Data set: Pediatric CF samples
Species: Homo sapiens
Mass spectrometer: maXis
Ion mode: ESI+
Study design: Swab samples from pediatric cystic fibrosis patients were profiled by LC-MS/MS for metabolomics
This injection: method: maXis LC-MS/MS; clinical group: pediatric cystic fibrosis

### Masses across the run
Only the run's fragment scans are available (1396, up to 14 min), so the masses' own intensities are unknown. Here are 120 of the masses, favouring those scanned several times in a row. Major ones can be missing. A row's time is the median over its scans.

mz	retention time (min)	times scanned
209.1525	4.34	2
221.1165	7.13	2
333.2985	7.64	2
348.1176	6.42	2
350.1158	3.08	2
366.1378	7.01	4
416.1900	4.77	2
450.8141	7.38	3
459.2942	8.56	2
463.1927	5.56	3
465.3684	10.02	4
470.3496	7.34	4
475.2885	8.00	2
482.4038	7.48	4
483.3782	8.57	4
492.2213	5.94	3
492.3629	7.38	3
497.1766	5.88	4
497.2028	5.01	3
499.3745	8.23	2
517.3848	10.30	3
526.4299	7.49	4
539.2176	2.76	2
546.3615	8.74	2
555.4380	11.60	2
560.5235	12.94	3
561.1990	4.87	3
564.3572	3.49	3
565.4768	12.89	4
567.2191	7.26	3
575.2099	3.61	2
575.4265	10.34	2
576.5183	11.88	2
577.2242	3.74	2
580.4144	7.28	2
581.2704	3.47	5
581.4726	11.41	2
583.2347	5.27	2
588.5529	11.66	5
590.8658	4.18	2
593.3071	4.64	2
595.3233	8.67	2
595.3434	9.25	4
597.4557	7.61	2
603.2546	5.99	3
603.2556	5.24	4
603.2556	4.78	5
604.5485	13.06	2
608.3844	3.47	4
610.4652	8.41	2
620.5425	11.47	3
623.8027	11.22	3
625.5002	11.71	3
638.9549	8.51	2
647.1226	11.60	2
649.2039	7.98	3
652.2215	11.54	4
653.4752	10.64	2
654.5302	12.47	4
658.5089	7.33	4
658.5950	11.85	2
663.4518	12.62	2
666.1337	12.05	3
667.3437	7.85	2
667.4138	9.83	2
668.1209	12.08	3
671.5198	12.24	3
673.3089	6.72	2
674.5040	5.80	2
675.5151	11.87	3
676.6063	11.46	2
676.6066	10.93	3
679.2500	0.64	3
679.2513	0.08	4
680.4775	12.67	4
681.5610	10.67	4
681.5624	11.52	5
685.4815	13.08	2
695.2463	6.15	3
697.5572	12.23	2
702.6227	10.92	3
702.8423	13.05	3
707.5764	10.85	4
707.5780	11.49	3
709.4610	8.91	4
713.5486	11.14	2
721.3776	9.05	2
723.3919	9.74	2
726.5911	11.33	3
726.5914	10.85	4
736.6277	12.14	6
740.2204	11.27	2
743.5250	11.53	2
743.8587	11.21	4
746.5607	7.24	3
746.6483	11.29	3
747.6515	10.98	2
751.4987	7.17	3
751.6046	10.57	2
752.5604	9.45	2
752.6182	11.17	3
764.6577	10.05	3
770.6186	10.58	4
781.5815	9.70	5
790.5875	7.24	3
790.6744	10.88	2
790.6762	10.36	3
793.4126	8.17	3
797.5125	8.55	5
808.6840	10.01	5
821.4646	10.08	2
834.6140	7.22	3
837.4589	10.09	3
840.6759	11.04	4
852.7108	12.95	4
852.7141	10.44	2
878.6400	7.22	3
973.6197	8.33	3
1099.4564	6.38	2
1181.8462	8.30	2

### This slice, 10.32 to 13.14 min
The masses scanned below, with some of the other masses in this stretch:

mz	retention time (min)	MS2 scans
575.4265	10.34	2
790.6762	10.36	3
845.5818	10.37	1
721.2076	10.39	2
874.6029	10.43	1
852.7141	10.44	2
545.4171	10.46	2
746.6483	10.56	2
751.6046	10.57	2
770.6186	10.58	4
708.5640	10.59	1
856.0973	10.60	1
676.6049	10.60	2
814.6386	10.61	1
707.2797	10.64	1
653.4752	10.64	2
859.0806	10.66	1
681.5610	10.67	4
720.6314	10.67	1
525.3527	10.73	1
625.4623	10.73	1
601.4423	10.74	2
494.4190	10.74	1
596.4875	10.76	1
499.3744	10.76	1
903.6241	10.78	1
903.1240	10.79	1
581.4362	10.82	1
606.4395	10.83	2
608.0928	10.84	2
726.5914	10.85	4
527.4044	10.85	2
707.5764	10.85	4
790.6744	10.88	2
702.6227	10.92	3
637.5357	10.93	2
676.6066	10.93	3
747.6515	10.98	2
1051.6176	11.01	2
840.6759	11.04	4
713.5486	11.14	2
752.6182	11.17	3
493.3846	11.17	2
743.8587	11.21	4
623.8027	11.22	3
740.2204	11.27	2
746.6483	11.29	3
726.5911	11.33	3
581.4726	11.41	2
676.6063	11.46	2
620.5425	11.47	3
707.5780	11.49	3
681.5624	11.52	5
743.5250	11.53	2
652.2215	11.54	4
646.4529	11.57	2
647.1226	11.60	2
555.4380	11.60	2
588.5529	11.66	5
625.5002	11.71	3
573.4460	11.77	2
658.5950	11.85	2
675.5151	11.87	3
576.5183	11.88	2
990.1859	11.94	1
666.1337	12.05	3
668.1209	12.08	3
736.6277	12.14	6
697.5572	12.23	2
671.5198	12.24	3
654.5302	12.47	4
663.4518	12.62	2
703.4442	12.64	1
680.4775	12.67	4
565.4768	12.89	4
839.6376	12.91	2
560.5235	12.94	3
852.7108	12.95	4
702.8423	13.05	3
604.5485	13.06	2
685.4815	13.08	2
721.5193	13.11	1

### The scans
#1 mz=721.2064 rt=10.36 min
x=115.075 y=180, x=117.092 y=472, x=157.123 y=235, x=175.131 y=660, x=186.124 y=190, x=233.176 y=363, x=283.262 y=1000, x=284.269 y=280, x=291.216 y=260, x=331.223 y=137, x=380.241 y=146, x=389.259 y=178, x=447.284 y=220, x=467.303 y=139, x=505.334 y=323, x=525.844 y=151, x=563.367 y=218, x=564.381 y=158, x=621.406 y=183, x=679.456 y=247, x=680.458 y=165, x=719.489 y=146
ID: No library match. Formula: undetermined. By mass alone: 157.123 C9H17O2+, 115.075 C6H11O2+.

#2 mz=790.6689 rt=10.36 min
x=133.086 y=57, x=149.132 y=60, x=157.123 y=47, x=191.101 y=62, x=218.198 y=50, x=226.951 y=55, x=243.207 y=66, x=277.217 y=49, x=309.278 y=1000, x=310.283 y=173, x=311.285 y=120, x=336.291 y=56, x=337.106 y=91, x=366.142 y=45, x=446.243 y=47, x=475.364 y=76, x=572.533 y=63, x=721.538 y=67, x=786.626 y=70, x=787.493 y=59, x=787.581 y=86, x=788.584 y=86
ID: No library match. Formula: undetermined. By mass alone: 149.132 C11H17+, 133.086 C6H13O3+.

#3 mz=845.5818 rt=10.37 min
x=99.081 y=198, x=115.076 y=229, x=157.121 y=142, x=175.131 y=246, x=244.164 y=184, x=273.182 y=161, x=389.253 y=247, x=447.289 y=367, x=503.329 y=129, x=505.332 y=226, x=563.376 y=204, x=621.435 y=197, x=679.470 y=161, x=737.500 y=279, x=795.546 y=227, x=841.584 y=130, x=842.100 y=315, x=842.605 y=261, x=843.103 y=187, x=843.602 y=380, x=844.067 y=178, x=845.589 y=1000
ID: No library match. Formula: undetermined. By mass alone: 115.076 C6H11O2+, 99.081 C6H11O+.

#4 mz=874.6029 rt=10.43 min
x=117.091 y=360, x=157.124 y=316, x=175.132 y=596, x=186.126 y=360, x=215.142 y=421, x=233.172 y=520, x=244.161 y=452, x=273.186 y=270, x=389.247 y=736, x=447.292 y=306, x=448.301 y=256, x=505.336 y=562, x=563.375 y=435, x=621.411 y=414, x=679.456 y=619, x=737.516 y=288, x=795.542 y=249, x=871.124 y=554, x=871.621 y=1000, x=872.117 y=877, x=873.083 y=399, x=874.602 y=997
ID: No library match. Formula: undetermined. By mass alone: 117.091 C6H13O2+.

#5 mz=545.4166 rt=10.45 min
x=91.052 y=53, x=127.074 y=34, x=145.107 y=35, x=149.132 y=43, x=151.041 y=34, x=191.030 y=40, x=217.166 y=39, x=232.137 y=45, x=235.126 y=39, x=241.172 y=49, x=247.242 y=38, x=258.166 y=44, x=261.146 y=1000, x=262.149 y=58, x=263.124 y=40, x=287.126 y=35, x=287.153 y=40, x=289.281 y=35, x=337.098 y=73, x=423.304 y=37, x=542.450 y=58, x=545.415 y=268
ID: Best ion formula, uncertain: C32H58NaO5+. This scan alone may not settle the call. (p = 0.78)

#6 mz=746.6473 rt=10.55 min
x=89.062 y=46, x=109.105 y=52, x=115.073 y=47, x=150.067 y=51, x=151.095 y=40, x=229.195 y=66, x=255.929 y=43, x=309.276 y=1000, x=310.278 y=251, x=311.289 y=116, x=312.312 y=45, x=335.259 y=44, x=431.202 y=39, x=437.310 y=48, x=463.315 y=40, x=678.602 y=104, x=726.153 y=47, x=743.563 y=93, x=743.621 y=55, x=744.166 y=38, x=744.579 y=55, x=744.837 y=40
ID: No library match. Formula candidates: C43H88NO8+, score 0.41.

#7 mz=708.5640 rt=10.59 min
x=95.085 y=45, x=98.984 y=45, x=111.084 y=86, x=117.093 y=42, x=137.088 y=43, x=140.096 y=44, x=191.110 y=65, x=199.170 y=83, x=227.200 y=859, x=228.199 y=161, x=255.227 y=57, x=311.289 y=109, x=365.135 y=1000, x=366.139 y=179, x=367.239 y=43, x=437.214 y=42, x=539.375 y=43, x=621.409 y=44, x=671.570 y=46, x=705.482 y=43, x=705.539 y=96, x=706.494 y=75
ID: Best ion formula, uncertain: C38H78NO10+. This scan alone may not settle the call.

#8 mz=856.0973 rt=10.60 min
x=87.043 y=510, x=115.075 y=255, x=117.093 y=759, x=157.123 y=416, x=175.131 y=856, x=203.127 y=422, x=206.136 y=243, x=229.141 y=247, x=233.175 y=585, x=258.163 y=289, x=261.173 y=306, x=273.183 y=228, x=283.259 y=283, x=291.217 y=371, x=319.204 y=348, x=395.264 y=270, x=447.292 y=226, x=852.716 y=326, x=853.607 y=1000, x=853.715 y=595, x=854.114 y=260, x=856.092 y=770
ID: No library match. Formula: undetermined. By mass alone: 115.075 C6H11O2+, 87.043 C4H7O2+.

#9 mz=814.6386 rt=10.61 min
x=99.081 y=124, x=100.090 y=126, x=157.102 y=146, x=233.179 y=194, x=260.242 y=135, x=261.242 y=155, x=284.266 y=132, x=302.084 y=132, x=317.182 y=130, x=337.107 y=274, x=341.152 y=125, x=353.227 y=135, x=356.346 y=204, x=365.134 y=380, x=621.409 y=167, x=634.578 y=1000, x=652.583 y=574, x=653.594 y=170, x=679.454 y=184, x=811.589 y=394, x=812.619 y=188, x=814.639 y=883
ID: Best ion formula, uncertain: C46H88NO10+.

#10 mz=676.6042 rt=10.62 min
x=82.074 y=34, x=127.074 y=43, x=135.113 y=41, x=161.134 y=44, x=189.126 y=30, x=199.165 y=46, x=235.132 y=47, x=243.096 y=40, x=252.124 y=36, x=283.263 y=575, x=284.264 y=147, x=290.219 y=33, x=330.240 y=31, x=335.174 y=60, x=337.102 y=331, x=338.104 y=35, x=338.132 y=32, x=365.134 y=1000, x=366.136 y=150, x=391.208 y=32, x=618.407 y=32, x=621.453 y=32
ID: Best ion formula, uncertain: C39H82NO7+.

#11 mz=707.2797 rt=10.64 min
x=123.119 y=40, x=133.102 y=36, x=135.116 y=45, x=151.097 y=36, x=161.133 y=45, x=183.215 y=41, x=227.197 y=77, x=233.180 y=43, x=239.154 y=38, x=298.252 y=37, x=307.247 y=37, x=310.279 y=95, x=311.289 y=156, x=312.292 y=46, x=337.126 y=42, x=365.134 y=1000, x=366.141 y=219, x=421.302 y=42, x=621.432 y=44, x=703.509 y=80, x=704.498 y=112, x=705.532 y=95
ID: Best ion formula, uncertain: C40H44NaO10+. (p = 0.59)

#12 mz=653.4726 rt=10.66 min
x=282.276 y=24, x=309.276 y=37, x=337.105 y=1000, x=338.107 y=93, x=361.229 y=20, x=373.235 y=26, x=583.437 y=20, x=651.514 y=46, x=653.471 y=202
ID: Best ion formula, uncertain: C39H66NaO6+. This ion alone may not settle the call.

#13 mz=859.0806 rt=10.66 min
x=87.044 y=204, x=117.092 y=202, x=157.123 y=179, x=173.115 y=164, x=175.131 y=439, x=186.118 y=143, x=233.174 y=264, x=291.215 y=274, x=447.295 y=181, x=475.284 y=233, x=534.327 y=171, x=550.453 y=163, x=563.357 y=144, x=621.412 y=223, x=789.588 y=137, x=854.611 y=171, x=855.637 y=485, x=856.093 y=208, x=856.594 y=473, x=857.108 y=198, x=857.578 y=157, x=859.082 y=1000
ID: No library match. Formula: undetermined. By mass alone: 157.123 C9H17O2+, 87.044 C4H7O2+.

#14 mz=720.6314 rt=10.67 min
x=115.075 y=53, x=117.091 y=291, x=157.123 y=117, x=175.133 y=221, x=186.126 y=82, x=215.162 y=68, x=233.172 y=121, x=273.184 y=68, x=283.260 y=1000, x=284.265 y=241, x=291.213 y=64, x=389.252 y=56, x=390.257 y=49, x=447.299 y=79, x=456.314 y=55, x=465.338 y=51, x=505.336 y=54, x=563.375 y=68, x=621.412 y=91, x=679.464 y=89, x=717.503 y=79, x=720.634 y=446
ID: Best ion formula, uncertain: C41H86NO8+. This scan alone may not settle the call. Much of the strong signal is not assigned to this ion.

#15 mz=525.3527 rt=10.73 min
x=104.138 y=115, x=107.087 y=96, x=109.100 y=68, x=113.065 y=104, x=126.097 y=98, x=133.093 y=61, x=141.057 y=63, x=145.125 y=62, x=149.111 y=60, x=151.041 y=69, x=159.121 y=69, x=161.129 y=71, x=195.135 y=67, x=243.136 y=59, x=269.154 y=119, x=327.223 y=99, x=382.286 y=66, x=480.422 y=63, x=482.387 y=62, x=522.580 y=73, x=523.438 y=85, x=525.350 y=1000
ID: Best ion formula, uncertain: C31H50NaO5+. This scan alone may not settle the call.

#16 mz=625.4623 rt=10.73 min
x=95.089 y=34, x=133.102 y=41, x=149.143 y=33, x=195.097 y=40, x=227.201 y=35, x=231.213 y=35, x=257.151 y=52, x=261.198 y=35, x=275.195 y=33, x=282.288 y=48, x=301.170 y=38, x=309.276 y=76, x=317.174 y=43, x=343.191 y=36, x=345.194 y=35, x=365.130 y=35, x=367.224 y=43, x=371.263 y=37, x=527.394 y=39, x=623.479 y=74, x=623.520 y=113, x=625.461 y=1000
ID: Best ion formula, uncertain: C34H66NaO8+. This scan alone may not settle the call.

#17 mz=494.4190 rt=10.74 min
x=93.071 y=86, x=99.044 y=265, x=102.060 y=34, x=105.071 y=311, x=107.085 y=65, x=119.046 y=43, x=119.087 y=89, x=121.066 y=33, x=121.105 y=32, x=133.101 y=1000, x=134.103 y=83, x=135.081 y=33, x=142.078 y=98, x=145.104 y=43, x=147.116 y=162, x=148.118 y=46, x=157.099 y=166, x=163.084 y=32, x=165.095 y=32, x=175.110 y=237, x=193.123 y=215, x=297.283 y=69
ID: Best ion formula, uncertain: C30H56NO4+. This scan alone may not settle the call. (p = 0.74).
Ranked candidates for C30H52O4 [M+NH4]+:
MOGROL, CC(CCC(O)C(C)(C)O)C1CCC2(C)C3CC=C4C(CCC(O)C4(C)C)C3(C)C(O)CC12C (0.12)
not listed (0.88)

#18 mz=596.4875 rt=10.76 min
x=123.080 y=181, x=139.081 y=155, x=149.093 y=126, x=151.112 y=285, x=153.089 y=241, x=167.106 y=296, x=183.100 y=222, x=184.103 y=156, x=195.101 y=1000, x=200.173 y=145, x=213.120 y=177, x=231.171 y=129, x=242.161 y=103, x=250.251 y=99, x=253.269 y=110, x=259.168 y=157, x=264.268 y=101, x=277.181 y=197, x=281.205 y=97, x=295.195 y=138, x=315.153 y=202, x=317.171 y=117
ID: Best ion formula, uncertain: C35H66NO6+. (p = 0.56)

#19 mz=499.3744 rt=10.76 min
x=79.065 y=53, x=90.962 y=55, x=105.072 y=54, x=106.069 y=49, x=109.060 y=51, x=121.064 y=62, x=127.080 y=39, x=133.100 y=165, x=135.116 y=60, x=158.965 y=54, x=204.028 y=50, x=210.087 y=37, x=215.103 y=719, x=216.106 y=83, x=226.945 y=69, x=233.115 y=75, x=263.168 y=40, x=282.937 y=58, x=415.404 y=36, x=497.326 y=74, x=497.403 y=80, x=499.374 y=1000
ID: Best ion formula, uncertain: C30H52NaO4+. (p = 0.66)

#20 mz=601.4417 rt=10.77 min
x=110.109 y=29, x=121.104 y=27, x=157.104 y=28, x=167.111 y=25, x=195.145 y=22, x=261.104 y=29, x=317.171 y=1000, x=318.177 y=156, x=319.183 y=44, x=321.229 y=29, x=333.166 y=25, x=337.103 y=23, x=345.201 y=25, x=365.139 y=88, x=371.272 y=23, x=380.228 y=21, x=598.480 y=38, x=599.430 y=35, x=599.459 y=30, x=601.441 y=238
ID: Best ion formula, uncertain: C37H61O6+. This scan alone may not settle the call. Much of the strong signal is not assigned to this ion.

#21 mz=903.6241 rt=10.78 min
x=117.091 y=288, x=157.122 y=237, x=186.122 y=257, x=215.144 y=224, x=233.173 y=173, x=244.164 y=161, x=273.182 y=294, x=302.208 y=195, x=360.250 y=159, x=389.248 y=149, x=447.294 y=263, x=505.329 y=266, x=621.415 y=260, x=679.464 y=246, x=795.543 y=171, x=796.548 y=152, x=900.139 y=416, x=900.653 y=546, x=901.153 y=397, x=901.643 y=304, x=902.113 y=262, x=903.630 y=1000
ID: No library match. Formula: undetermined. By mass alone: 157.122 C9H17O2+, 117.091 C6H13O2+.

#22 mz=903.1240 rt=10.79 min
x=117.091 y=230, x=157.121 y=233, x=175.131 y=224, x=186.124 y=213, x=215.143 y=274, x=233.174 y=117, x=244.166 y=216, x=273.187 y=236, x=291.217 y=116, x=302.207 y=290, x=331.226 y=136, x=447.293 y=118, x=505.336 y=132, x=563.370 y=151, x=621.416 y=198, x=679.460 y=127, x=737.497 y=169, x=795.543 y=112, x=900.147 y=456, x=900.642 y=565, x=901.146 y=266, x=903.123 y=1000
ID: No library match. Formula: undetermined. By mass alone: 117.091 C6H13O2+.

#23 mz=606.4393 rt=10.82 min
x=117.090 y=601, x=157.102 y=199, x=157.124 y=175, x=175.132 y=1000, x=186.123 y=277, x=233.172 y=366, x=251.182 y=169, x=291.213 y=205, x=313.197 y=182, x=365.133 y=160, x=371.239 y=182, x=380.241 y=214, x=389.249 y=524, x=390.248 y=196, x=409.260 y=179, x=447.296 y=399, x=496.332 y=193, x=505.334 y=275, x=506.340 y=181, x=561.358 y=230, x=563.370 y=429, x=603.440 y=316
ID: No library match. Formula: undetermined. By mass alone: 157.102 C12H13+.

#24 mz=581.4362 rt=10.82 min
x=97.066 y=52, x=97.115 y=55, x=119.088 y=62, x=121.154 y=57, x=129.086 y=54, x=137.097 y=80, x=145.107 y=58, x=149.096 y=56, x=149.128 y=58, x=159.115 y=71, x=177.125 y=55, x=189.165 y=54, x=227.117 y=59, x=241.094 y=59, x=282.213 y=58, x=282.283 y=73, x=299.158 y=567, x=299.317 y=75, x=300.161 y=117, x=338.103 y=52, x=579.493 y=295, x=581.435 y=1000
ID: Best ion formula, uncertain: C32H62NaO7+. This ion alone may not settle the call.

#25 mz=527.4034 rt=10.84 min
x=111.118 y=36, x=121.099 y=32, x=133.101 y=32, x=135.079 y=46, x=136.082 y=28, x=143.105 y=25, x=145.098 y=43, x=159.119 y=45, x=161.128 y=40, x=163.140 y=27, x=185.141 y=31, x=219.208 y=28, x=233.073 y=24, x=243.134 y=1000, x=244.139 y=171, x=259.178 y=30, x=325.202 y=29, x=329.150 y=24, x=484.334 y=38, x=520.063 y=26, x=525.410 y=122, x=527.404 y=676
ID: Best ion formula, uncertain: C32H56NaO4+. (p = 0.54)

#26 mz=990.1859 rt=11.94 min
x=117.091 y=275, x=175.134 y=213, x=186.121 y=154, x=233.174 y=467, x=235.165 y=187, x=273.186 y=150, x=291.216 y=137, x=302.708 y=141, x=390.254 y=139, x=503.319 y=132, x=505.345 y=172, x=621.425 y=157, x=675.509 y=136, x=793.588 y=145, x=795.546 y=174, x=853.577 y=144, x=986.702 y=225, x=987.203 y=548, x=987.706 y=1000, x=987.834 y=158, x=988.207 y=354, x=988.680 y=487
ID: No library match. Formula: undetermined. By mass alone: 117.091 C6H13O2+.

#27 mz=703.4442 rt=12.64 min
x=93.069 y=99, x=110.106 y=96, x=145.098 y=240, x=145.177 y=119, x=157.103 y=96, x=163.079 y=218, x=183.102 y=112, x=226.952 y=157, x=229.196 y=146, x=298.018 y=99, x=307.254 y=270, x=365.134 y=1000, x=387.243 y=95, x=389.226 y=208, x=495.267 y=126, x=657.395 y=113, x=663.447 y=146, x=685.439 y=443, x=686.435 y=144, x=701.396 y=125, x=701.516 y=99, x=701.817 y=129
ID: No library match. Formula: undetermined. By mass alone: 93.069 C7H9+.

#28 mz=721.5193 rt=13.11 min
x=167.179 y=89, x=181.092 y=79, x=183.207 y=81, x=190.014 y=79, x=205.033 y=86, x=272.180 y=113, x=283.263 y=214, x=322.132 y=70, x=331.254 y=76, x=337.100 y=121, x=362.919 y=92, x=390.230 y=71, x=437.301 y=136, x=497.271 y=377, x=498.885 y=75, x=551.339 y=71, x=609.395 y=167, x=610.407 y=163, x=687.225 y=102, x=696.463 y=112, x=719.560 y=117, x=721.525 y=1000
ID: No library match. Formula: undetermined. By mass alone: 167.179 C12H23+.

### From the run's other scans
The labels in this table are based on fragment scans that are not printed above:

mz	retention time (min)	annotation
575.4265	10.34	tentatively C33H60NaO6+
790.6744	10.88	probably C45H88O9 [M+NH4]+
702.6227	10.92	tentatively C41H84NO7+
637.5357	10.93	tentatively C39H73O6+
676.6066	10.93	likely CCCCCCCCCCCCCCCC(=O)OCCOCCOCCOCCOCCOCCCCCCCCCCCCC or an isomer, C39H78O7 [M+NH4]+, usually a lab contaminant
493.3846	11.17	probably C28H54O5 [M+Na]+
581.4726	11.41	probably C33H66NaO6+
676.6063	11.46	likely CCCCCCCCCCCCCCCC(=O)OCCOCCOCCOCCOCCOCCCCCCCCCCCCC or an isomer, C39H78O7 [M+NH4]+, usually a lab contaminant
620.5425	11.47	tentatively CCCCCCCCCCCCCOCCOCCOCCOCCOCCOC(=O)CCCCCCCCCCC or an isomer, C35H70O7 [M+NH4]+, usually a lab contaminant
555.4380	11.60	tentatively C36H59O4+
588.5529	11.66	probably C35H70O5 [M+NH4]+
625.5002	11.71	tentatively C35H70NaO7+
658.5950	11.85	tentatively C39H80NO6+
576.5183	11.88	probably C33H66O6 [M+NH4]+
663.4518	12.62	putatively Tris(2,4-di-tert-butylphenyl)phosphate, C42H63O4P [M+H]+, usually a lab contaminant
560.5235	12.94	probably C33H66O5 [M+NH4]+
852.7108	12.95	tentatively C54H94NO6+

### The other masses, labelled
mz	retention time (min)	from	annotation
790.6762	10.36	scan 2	not assigned
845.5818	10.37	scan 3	not assigned
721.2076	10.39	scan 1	not assigned
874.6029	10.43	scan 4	not assigned
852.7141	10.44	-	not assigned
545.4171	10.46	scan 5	tentatively C32H58NaO5+
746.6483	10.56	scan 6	not assigned
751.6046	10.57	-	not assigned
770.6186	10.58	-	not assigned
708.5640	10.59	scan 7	tentatively C38H78NO10+
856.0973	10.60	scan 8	not assigned
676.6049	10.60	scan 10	tentatively C39H82NO7+
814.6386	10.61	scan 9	tentatively C46H88NO10+
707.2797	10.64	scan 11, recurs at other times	tentatively C40H44NaO10+ (perhaps background, or a peak's tail)
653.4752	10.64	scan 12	tentatively C39H66NaO6+
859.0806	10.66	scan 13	not assigned
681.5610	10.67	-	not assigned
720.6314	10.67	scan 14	tentatively C41H86NO8+ (the spectrum may be mixed)
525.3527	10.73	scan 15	tentatively C31H50NaO5+
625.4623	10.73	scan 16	tentatively C34H66NaO8+
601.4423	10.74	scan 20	tentatively C37H61O6+ (the spectrum may be mixed)
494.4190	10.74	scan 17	tentatively C30H56NO4+
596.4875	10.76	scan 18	tentatively C35H66NO6+
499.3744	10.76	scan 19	tentatively C30H52NaO4+
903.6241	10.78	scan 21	not assigned
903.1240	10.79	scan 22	not assigned
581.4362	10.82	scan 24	tentatively C32H62NaO7+
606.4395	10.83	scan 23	not assigned
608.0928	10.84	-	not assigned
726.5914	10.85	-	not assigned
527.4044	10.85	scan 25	tentatively C32H56NaO4+
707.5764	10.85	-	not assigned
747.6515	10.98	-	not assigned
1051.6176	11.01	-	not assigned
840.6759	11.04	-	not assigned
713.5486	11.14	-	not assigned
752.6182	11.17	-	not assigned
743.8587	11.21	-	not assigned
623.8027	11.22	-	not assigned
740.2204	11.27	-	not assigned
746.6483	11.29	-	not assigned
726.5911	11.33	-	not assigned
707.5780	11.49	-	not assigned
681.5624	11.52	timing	probably [M+Na]+ of the molecule that gives 676.6063 (C39H78O7), usually a lab contaminant
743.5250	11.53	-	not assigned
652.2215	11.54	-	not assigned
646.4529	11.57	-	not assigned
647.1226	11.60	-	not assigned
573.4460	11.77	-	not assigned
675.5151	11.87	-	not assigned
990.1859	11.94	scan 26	not assigned
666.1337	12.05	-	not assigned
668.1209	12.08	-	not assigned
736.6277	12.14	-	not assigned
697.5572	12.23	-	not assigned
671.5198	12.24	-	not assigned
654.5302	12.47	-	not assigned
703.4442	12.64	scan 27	not assigned
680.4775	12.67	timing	probably [M+NH4]+ of the molecule that gives 663.4518 (putatively Tris(2,4-di-tert-butylphenyl)phosphate), usually a lab contaminant
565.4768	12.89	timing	probably [M+Na]+ of the molecule that gives 560.5235 (C33H66O5)
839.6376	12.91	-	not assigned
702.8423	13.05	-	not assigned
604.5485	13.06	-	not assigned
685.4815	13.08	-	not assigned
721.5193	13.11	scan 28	not assigned

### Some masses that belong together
- At 11.46 min, 2 masses probably come from one molecule, likely CCCCCCCCCCCCCCCC(=O)OCCOCCOCCOCCOCCOCCCCCCCCCCCCC or an isomer (C39H78O7), usually a lab contaminant: 676.6063 [M+NH4]+ and 681.5624 [M+Na]+.
- At 12.62 min, 2 masses probably come from one molecule, putatively Tris(2,4-di-tert-butylphenyl)phosphate (C42H63O4P), usually a lab contaminant: 663.4518 [M+H]+ and 680.4775 [M+NH4]+.
- At 12.94 min, 2 masses probably come from one molecule, C33H66O5: 560.5235 [M+NH4]+ and 565.4768 [M+Na]+.